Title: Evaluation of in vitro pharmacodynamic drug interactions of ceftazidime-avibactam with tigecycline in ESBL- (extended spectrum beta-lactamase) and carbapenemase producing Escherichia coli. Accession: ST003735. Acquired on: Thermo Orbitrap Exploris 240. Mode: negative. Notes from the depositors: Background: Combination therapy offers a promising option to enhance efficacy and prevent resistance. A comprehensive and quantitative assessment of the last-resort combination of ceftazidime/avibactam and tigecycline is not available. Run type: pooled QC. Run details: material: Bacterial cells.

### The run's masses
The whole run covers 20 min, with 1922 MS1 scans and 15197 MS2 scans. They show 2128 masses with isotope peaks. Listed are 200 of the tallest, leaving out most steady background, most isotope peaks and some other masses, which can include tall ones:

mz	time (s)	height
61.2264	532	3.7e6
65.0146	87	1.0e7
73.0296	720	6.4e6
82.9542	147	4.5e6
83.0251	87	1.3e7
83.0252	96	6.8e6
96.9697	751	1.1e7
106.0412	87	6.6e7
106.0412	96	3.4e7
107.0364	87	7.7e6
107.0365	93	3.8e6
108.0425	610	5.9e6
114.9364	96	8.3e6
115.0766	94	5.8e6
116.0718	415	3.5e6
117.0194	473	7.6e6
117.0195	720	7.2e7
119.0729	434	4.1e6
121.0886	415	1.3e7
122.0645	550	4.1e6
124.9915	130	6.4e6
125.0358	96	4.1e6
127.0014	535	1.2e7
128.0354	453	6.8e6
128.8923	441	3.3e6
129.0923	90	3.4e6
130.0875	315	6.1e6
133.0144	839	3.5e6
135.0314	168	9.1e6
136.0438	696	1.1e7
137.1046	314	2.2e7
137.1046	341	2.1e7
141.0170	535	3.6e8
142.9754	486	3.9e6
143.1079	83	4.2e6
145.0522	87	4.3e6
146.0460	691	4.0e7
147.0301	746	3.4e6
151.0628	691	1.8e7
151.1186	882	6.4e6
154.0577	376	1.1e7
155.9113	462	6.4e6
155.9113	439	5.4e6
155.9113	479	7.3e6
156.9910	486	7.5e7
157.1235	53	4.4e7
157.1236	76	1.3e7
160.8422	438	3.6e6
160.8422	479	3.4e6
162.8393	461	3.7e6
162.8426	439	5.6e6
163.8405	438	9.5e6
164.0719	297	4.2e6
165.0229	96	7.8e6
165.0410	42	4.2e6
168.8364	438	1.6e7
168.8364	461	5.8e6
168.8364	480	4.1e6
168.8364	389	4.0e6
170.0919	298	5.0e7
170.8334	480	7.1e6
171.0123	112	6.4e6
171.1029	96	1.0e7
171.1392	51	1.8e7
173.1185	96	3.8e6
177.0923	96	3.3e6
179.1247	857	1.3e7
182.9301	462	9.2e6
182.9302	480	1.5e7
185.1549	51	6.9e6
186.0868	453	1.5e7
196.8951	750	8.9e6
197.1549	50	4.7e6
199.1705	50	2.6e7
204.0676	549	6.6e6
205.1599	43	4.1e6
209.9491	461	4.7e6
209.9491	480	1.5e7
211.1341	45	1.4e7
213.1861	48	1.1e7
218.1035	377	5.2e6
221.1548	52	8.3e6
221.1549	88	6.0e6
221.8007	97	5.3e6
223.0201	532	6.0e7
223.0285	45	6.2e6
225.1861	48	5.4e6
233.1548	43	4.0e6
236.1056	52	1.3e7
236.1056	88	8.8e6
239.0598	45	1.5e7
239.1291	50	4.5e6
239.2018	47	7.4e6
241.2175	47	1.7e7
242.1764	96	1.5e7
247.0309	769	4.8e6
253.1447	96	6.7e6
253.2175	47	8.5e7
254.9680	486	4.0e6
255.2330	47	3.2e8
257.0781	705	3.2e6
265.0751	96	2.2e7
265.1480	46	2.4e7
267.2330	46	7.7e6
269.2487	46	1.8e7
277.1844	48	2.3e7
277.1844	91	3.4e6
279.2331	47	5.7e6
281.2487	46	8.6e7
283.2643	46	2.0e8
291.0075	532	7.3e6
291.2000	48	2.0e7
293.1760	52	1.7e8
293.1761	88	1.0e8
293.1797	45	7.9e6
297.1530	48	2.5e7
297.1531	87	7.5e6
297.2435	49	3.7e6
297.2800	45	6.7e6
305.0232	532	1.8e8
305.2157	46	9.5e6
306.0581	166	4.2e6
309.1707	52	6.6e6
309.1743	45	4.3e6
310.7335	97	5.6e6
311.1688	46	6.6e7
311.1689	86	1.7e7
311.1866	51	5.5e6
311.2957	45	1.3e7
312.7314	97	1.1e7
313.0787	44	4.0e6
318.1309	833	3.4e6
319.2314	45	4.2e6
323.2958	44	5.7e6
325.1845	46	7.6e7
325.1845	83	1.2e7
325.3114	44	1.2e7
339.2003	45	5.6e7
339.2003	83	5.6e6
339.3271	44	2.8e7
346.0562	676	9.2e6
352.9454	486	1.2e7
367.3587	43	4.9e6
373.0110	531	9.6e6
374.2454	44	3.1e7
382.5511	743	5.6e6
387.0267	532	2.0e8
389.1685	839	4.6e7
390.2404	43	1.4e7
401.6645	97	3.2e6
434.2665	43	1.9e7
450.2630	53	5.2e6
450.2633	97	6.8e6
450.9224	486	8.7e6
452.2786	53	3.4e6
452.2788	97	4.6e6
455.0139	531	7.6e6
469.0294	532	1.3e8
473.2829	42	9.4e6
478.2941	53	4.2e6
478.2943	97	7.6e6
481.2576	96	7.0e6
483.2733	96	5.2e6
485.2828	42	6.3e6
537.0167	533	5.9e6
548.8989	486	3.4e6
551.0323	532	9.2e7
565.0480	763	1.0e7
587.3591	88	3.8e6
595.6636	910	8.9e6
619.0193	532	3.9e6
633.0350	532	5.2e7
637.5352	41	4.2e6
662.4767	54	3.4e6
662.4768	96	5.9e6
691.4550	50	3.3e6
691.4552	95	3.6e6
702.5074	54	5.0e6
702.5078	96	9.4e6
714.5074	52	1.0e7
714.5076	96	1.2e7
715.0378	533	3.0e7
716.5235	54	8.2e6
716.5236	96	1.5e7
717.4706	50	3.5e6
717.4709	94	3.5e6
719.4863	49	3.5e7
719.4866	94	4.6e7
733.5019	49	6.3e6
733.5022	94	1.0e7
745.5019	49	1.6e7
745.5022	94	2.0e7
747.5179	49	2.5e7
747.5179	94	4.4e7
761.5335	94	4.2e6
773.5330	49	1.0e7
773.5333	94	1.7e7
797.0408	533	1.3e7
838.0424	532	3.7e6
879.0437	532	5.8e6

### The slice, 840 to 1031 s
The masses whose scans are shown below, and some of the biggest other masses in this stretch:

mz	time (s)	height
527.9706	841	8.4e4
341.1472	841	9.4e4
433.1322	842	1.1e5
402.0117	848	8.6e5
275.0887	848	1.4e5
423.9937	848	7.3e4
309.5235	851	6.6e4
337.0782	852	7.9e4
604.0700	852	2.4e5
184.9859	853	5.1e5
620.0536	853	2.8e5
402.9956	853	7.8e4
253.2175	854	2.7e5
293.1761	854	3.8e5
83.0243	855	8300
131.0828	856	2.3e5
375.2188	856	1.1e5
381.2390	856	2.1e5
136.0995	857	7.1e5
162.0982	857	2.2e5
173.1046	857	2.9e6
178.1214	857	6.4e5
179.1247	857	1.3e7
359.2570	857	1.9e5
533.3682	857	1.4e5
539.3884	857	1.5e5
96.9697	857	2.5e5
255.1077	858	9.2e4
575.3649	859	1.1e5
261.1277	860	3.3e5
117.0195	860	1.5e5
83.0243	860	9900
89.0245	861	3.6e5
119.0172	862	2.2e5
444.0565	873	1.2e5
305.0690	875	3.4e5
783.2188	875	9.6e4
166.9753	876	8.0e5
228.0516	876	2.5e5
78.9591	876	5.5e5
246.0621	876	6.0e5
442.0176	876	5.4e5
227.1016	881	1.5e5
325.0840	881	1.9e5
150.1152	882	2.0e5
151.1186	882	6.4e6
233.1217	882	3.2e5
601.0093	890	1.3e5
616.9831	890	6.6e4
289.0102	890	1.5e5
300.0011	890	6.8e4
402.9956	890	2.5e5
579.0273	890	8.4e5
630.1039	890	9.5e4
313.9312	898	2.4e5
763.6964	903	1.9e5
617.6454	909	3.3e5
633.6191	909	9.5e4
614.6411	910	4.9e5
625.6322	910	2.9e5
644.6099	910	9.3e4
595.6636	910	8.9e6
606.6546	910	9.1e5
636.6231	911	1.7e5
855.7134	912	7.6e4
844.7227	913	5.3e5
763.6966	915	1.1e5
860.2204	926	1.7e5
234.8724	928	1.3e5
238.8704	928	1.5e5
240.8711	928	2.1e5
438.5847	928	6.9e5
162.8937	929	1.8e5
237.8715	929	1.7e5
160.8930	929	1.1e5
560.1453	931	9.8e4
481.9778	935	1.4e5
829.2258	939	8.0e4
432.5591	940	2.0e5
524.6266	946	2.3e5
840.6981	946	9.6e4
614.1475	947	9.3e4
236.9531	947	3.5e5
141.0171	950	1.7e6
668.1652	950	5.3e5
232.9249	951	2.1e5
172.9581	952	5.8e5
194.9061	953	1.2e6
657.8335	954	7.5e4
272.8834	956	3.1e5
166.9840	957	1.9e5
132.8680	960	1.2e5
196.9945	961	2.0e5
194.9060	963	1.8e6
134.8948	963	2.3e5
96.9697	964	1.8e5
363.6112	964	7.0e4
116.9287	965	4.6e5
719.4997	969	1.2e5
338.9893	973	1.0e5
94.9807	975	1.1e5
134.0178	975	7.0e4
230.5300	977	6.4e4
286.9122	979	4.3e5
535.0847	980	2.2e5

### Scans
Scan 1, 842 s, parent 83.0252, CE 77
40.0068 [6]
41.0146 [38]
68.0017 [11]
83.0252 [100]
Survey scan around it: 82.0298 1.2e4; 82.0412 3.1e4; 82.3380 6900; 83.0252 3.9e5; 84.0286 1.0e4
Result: Ion C3H3N2O-, likely [M-H]- of C3H4N2O; structure open. Estimated probability 0.99.
Possible structures for C3H4N2O [M-H]- (probability): N-cyanoacetamide, CC(=O)NC#N 0.43; other 0.57

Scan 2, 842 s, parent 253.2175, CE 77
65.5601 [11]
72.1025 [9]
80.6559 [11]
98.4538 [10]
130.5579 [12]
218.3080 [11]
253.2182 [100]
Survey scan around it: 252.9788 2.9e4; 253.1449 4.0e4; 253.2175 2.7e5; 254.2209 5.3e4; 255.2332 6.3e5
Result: Ion formula C16H29O2-; adduct and structure open. This scan alone may not settle the call.

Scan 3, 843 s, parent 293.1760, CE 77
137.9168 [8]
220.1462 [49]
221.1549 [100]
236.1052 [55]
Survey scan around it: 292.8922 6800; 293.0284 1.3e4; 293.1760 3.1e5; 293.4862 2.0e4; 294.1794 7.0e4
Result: Ion C17H25O4-, likely [M-H]- of C17H26O4; structure open. Estimated probability 0.97.
Possible structures for C17H26O4 [M-H]- (probability): CC(C)(C)C1=CC(O)(CCC(=O)O)C=C(C(C)(C)C)C1=O 0.36; CCOC(=O)C1=CC(O)(C(C)(C)C)C(=O)C(C(C)(C)C)=C1 0.04; (3,5-ditert-butyl-4-hydroxyphenyl) 3-hydroxypropanoate, CC(C)(C)c1cc(OC(=O)CCO)cc(C(C)(C)C)c1O 0.04; other 0.56

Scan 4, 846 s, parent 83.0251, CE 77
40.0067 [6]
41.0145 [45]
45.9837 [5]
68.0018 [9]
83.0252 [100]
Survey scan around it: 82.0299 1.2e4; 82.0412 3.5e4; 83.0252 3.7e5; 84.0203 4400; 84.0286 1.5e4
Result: Ion C3H3N2O-, likely [M-H]- of C3H4N2O; structure open. Estimated probability 0.99.
Possible structures for C3H4N2O [M-H]- (probability): N-cyanoacetamide, CC(=O)NC#N 0.43; other 0.57

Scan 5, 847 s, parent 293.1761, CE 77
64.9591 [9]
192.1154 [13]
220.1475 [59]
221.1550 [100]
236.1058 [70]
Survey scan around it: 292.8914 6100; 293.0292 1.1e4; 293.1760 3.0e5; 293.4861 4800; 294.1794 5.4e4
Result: Level 4: C17H25O4-.

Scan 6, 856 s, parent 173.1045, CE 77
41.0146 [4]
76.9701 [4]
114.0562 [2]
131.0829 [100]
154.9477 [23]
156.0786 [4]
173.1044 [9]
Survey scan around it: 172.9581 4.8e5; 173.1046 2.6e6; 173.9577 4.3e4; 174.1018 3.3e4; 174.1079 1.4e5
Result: Peaks explained: 156.0786 C6H10N3O2-, 131.0829 C5H11N2O2-. Ion formula C6H13N4O2-; adduct and structure open. Estimated probability 1.00. Likely class: Carboxylic acids and derivatives.

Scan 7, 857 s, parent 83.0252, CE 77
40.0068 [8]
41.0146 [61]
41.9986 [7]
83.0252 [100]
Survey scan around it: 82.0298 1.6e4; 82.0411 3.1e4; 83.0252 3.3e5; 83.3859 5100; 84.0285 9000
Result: Ion C3H3N2O-, likely [M-H]- of C3H4N2O; structure open. Estimated probability 0.98.
Possible structures for C3H4N2O [M-H]- (probability): N-cyanoacetamide, CC(=O)NC#N 0.32; other 0.68

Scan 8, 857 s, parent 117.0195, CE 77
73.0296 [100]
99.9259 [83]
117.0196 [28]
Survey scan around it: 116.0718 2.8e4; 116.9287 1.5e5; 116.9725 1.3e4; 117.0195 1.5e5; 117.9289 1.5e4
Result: Ion formula C4H5O4-; adduct and structure open. Estimated probability 1.00.

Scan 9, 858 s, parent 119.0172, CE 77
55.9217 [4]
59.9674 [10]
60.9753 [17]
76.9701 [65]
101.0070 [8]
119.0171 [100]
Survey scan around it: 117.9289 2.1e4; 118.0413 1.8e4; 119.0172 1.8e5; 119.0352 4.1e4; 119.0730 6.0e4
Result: Ion formula probably C4H7O2S-. Estimated probability 0.51. Likely class: Sulfonyls.

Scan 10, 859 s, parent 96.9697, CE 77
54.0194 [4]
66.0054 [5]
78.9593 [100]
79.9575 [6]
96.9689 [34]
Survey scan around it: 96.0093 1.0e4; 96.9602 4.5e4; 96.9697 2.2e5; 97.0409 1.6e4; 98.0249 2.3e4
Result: Ion formula H2O4P-; adduct and structure open. Possibly formed in the source. Estimated probability 0.97.

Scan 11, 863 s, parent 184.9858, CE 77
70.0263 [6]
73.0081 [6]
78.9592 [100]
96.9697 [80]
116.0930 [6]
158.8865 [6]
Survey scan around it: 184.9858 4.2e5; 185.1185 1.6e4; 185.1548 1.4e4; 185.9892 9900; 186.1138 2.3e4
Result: Ion C3H6O7P-, likely [M-H]- of C3H7O7P; structure open. Estimated probability 0.95.
Possible structures for C3H7O7P [M-H]- (probability): 3-phosphoglyceric acid, O=C(O)C(O)COP(=O)(O)O 0.16; 2-phosphoglyceric acid, O=C(O)C(CO)OP(=O)(O)O 0.09; other 0.75

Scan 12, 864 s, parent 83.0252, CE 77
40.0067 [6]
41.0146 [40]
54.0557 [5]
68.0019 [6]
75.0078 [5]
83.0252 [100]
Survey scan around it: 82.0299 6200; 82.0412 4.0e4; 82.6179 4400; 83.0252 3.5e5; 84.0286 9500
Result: Ion C3H3N2O-, likely [M-H]- of C3H4N2O; structure open. Estimated probability 0.98.
Possible structures for C3H4N2O [M-H]- (probability): N-cyanoacetamide, CC(=O)NC#N 0.43; other 0.57

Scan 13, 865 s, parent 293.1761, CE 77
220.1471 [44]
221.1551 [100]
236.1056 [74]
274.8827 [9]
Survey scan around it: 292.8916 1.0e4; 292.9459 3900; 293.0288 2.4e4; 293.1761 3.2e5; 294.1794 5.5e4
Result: Ion C17H25O4-, likely [M-H]- of C17H26O4; structure open. Estimated probability 0.98.
Possible structures for C17H26O4 [M-H]- (probability): CC(C)(C)C1=CC(O)(CCC(=O)O)C=C(C(C)(C)C)C1=O 0.36; CCOC(=O)C1=CC(O)(C(C)(C)C)C(=O)C(C(C)(C)C)=C1 0.04; (3,5-ditert-butyl-4-hydroxyphenyl) 3-hydroxypropanoate, CC(C)(C)c1cc(OC(=O)CCO)cc(C(C)(C)C)c1O 0.04; other 0.56

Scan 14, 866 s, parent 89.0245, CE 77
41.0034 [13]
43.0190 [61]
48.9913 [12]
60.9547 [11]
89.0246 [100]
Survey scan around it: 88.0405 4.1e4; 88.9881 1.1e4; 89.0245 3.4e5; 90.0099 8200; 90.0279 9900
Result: Ion formula C3H5O3-; adduct and structure open. Estimated probability 1.00.

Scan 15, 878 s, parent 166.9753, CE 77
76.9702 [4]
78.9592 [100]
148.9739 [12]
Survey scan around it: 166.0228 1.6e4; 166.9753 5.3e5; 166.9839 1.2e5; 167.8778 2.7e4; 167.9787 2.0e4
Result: Ion formula C3H4O6P-; adduct and structure open. Estimated probability 0.98.

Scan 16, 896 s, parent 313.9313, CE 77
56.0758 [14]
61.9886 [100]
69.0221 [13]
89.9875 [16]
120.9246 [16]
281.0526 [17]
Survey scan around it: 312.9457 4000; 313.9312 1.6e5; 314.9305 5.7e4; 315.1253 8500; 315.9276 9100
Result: Ranked ion formulas (unconfirmed): C5H5N3O7PS2- 0.12.

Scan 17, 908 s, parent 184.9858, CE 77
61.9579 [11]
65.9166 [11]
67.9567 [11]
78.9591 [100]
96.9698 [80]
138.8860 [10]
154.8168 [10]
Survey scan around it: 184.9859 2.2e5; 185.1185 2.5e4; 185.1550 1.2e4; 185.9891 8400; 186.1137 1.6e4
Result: Fragments: 96.9698 H2O4P-, 78.9591 O3P-. Ion C3H6O7P-, likely [M-H]- of C3H7O7P; structure open. Estimated probability 0.95.
Possible structures for C3H7O7P [M-H]- (probability): 3-phosphoglyceric acid, O=C(O)C(O)COP(=O)(O)O 0.07; 2-phosphoglyceric acid, O=C(O)C(CO)OP(=O)(O)O 0.07; other 0.86

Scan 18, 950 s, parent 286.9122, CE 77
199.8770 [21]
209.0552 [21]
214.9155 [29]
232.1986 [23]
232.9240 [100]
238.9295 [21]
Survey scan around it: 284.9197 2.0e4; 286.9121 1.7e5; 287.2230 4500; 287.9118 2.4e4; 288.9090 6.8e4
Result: Likely inorganic or metal-containing ion. Estimated probability 0.65.

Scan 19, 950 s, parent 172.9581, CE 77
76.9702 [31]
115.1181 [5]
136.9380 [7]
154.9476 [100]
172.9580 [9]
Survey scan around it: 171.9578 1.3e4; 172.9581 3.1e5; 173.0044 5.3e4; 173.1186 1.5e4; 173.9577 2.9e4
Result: Mass differences fit H2O to 154.9476. Ion formula probably C2H5O5S2-. This ion alone may not settle the call. Estimated probability 0.70.

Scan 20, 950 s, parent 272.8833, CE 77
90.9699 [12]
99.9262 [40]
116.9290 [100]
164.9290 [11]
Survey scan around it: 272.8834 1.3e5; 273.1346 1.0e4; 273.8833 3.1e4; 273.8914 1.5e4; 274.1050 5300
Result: Likely inorganic or metal-containing ion. Estimated probability 0.65.

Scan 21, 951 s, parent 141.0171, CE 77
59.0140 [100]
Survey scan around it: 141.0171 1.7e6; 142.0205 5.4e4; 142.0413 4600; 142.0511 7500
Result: Ion formula probably C4H6NaO4-. This ion alone may not settle the call. Estimated probability 0.86.

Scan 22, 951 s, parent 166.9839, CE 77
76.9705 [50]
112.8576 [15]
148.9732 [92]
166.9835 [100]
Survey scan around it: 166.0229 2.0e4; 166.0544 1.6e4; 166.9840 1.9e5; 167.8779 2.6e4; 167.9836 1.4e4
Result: Mass differences fit H2O to 148.9732. Ion formula probably C4H7O3S2-. This scan alone may not settle the call. Estimated probability 0.88.

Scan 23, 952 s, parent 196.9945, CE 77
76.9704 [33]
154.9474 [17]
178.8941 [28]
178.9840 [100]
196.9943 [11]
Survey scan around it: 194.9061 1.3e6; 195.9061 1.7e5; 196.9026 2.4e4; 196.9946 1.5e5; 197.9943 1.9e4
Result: Likely inorganic or metal-containing ion. Estimated probability 0.80.

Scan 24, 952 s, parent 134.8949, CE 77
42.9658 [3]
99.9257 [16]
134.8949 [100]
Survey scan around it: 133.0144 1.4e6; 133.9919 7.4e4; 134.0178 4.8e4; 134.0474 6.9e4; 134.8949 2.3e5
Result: Likely inorganic or metal-containing ion. This scan alone may not settle the call. Estimated probability 0.78.

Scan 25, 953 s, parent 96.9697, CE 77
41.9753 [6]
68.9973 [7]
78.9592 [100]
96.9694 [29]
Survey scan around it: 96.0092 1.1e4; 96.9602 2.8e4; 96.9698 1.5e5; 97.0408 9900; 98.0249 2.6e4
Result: Ion formula H2O4P-; adduct and structure open. Possibly formed in the source. Estimated probability 0.97.

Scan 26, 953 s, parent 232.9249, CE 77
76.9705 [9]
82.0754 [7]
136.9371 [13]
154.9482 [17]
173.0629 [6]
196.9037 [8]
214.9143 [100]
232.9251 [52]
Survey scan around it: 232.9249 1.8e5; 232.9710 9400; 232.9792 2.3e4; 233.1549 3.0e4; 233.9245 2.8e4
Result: Likely inorganic or metal-containing ion. Estimated probability 0.80.

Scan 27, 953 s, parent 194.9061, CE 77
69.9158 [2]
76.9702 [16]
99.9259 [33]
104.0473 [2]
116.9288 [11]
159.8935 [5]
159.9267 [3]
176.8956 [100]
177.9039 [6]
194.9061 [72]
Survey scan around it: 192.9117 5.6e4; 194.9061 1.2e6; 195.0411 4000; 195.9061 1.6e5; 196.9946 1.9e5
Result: Likely inorganic or metal-containing ion. Estimated probability 0.80.

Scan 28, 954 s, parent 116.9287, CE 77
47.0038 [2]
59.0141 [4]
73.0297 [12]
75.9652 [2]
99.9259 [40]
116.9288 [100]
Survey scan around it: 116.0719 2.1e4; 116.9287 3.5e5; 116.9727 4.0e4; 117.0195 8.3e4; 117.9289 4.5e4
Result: Not annotated.

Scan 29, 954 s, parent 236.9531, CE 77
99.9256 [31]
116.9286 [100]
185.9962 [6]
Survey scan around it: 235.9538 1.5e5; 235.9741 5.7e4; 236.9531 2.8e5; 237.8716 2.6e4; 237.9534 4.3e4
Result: Probably not a sample metabolite as such: iron adduct ion, FeC5H9O5S-. Estimated probability 0.55.

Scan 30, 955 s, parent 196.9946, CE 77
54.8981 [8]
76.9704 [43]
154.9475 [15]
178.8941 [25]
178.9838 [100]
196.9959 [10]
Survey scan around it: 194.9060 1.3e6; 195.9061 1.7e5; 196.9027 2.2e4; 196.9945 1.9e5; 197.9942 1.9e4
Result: Likely inorganic or metal-containing ion. Estimated probability 0.80.

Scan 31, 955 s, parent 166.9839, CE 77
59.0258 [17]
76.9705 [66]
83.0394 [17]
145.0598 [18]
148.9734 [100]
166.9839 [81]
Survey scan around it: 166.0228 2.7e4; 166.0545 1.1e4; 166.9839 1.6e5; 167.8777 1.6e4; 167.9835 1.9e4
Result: Mass differences fit H2O to 148.9734. Ion formula probably C4H7O3S2-. This scan alone may not settle the call. Estimated probability 0.82.

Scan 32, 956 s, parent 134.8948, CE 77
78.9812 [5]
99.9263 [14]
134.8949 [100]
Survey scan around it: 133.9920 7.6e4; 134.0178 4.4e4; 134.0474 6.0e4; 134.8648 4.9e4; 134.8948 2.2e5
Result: Likely inorganic or metal-containing ion. This scan alone may not settle the call. Estimated probability 0.78.

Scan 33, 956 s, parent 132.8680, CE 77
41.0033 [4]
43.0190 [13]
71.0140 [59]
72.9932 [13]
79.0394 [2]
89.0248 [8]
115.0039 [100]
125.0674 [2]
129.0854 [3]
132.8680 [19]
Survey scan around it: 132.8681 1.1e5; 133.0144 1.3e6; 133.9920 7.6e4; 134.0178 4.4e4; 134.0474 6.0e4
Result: No confident match or formula. The spectrum may be mixed.

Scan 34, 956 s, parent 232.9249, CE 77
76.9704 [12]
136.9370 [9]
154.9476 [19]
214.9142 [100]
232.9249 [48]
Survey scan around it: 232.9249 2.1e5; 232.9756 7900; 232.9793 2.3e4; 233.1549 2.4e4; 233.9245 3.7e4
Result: Likely inorganic or metal-containing ion. Estimated probability 0.80.

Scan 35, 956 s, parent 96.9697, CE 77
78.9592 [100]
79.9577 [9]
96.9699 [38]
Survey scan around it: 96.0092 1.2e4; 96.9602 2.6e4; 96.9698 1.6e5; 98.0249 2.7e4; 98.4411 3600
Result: Mass differences fit H2O to 78.9592. Ion formula probably CH2ClO3-. This scan alone may not settle the call. Estimated probability 0.87.
Possible structures for CH3ClO3 [M-H]- (probability): chloromethanetriol, OC(O)(O)Cl 0.21; other 0.79

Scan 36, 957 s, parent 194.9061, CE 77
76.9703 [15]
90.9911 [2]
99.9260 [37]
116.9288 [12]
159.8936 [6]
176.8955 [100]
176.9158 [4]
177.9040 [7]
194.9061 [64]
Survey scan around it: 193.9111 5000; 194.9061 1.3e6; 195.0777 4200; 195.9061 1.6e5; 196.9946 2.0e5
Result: Likely inorganic or metal-containing ion. Estimated probability 0.80.

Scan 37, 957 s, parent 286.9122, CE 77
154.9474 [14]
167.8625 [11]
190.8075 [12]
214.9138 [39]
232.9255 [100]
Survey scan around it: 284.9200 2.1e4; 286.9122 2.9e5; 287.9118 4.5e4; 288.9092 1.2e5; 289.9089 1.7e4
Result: Likely inorganic or metal-containing ion. This scan alone may not settle the call. Estimated probability 0.78.

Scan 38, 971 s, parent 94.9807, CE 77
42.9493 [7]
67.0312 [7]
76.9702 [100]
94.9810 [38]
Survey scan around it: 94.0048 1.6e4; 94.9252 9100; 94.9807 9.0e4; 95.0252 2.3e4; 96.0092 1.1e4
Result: Ion formula CH3O3S-; adduct and structure open. Estimated probability 0.92.
Possible structures for CH4O3S [M-H]- (probability): Methanesulfonic acid, CS(=O)(=O)O 0.28; C=S(=O)(O)O 0.04; other 0.68

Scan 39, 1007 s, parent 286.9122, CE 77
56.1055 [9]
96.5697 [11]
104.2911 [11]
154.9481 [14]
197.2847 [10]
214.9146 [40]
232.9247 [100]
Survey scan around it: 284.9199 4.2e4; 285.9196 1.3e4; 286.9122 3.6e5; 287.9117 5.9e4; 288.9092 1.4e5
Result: Likely inorganic or metal-containing ion. This scan alone may not settle the call. Estimated probability 0.78.

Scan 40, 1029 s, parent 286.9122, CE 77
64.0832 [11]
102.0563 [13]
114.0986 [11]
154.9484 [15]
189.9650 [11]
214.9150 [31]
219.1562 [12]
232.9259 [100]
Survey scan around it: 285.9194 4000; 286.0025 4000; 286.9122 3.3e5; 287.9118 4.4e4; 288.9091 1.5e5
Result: Likely inorganic or metal-containing ion. This scan alone may not settle the call. Estimated probability 0.78.

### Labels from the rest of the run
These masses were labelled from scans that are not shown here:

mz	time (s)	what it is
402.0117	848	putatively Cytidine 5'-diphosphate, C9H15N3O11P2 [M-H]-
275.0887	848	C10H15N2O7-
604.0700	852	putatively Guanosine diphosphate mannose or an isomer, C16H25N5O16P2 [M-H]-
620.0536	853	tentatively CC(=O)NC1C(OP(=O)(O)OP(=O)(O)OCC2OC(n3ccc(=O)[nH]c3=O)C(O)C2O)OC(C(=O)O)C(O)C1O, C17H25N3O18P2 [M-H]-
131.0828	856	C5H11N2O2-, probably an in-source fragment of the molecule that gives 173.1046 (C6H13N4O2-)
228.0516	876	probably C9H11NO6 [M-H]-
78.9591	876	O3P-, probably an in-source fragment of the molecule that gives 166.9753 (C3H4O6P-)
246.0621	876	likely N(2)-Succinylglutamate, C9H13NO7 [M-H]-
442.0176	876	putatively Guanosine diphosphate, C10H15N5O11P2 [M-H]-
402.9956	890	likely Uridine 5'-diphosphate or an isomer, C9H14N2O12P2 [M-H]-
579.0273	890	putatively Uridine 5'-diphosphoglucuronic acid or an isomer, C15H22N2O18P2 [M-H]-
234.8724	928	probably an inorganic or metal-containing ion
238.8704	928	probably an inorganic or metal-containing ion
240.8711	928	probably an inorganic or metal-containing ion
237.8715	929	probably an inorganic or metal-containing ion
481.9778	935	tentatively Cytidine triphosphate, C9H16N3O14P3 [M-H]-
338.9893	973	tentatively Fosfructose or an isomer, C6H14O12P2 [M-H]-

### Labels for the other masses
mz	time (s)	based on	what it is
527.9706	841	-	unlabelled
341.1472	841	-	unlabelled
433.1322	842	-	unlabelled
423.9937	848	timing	probably [M+Na-2H]- of the molecule that gives 402.0117 (putatively Cytidine 5'-diphosphate)
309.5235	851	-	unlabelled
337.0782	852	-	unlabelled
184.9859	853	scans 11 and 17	probably C3H7O7P [M-H]-
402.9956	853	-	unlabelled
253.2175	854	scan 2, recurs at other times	probably C16H29O2- (perhaps background, or a peak's tail)
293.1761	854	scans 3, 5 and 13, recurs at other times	probably C17H26O4 [M-H]- (perhaps background, or a peak's tail)
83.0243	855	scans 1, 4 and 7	probably C3H4N2O [M-H]-
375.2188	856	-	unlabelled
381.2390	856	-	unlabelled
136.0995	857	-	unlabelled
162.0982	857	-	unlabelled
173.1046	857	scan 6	C6H13N4O2-
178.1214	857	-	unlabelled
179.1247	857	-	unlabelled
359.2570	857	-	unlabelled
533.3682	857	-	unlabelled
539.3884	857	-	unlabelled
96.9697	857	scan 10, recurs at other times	probably H2O4P- (perhaps background, or a peak's tail)
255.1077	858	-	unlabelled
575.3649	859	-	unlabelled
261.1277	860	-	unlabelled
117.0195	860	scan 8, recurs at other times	C4H5O4- (perhaps background, or a peak's tail)
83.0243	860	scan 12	probably C3H4N2O [M-H]-
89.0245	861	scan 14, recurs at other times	C3H5O3- (perhaps background, or a peak's tail)
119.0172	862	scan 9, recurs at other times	tentatively C4H7O2S- (perhaps background, or a peak's tail)
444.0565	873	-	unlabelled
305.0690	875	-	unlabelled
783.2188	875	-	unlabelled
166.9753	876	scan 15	C3H4O6P-
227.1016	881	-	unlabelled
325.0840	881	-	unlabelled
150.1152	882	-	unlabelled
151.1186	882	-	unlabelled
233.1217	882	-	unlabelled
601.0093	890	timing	probably [M+Na-2H]- of the molecule that gives 579.0273 (putatively Uridine 5'-diphosphoglucuronic acid or an isomer)
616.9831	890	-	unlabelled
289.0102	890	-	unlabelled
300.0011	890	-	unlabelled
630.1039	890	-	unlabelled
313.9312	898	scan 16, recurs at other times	unlabelled (perhaps background, or a peak's tail)
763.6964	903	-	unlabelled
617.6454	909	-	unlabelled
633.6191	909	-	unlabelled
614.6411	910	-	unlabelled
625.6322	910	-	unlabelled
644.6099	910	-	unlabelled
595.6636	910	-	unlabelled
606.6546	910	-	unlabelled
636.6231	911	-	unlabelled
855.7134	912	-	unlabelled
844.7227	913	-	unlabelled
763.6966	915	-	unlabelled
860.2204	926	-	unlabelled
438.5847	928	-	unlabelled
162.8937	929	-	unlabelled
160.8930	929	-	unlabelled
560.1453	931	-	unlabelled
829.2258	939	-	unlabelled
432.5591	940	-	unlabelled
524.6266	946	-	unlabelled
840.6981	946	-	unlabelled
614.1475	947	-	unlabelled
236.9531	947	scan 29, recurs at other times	probably an iron adduct ion (perhaps background, or a peak's tail)
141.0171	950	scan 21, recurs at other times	tentatively C4H6NaO4- (perhaps background, or a peak's tail)
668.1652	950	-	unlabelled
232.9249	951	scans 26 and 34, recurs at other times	probably an inorganic or metal-containing ion (perhaps background, or a peak's tail)
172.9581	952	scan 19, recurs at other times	tentatively C2H5O5S2- (perhaps background, or a peak's tail)
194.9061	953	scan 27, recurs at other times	probably an inorganic or metal-containing ion (perhaps background, or a peak's tail)
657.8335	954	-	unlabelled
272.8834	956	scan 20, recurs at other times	probably an inorganic or metal-containing ion (perhaps background, or a peak's tail)
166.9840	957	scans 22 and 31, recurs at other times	tentatively C4H7O3S2- (perhaps background, or a peak's tail)
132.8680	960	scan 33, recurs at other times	unlabelled (perhaps background, or a peak's tail)
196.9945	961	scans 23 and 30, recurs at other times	probably an inorganic or metal-containing ion (perhaps background, or a peak's tail)
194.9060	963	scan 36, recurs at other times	probably an inorganic or metal-containing ion (perhaps background, or a peak's tail)
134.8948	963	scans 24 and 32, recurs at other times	probably an inorganic or metal-containing ion (perhaps background, or a peak's tail)
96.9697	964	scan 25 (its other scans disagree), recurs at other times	probably H2O4P- (perhaps background, or a peak's tail)
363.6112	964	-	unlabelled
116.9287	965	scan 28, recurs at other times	unlabelled (perhaps background, or a peak's tail)
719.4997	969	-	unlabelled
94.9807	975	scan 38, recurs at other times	CH3O3S- (perhaps background, or a peak's tail)
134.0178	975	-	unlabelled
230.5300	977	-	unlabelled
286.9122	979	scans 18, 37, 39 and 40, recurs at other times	probably an inorganic or metal-containing ion (perhaps background, or a peak's tail)
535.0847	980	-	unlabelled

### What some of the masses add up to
- At 848 s, 2 masses probably come from one molecule, putatively Cytidine 5'-diphosphate (C9H15N3O11P2): 402.0117 [M-H]- and 423.9937 [M+Na-2H]-.
- At 890 s, 2 masses probably come from one molecule, putatively Uridine 5'-diphosphoglucuronic acid or an isomer (C15H22N2O18P2): 579.0273 [M-H]- and 601.0093 [M+Na-2H]-.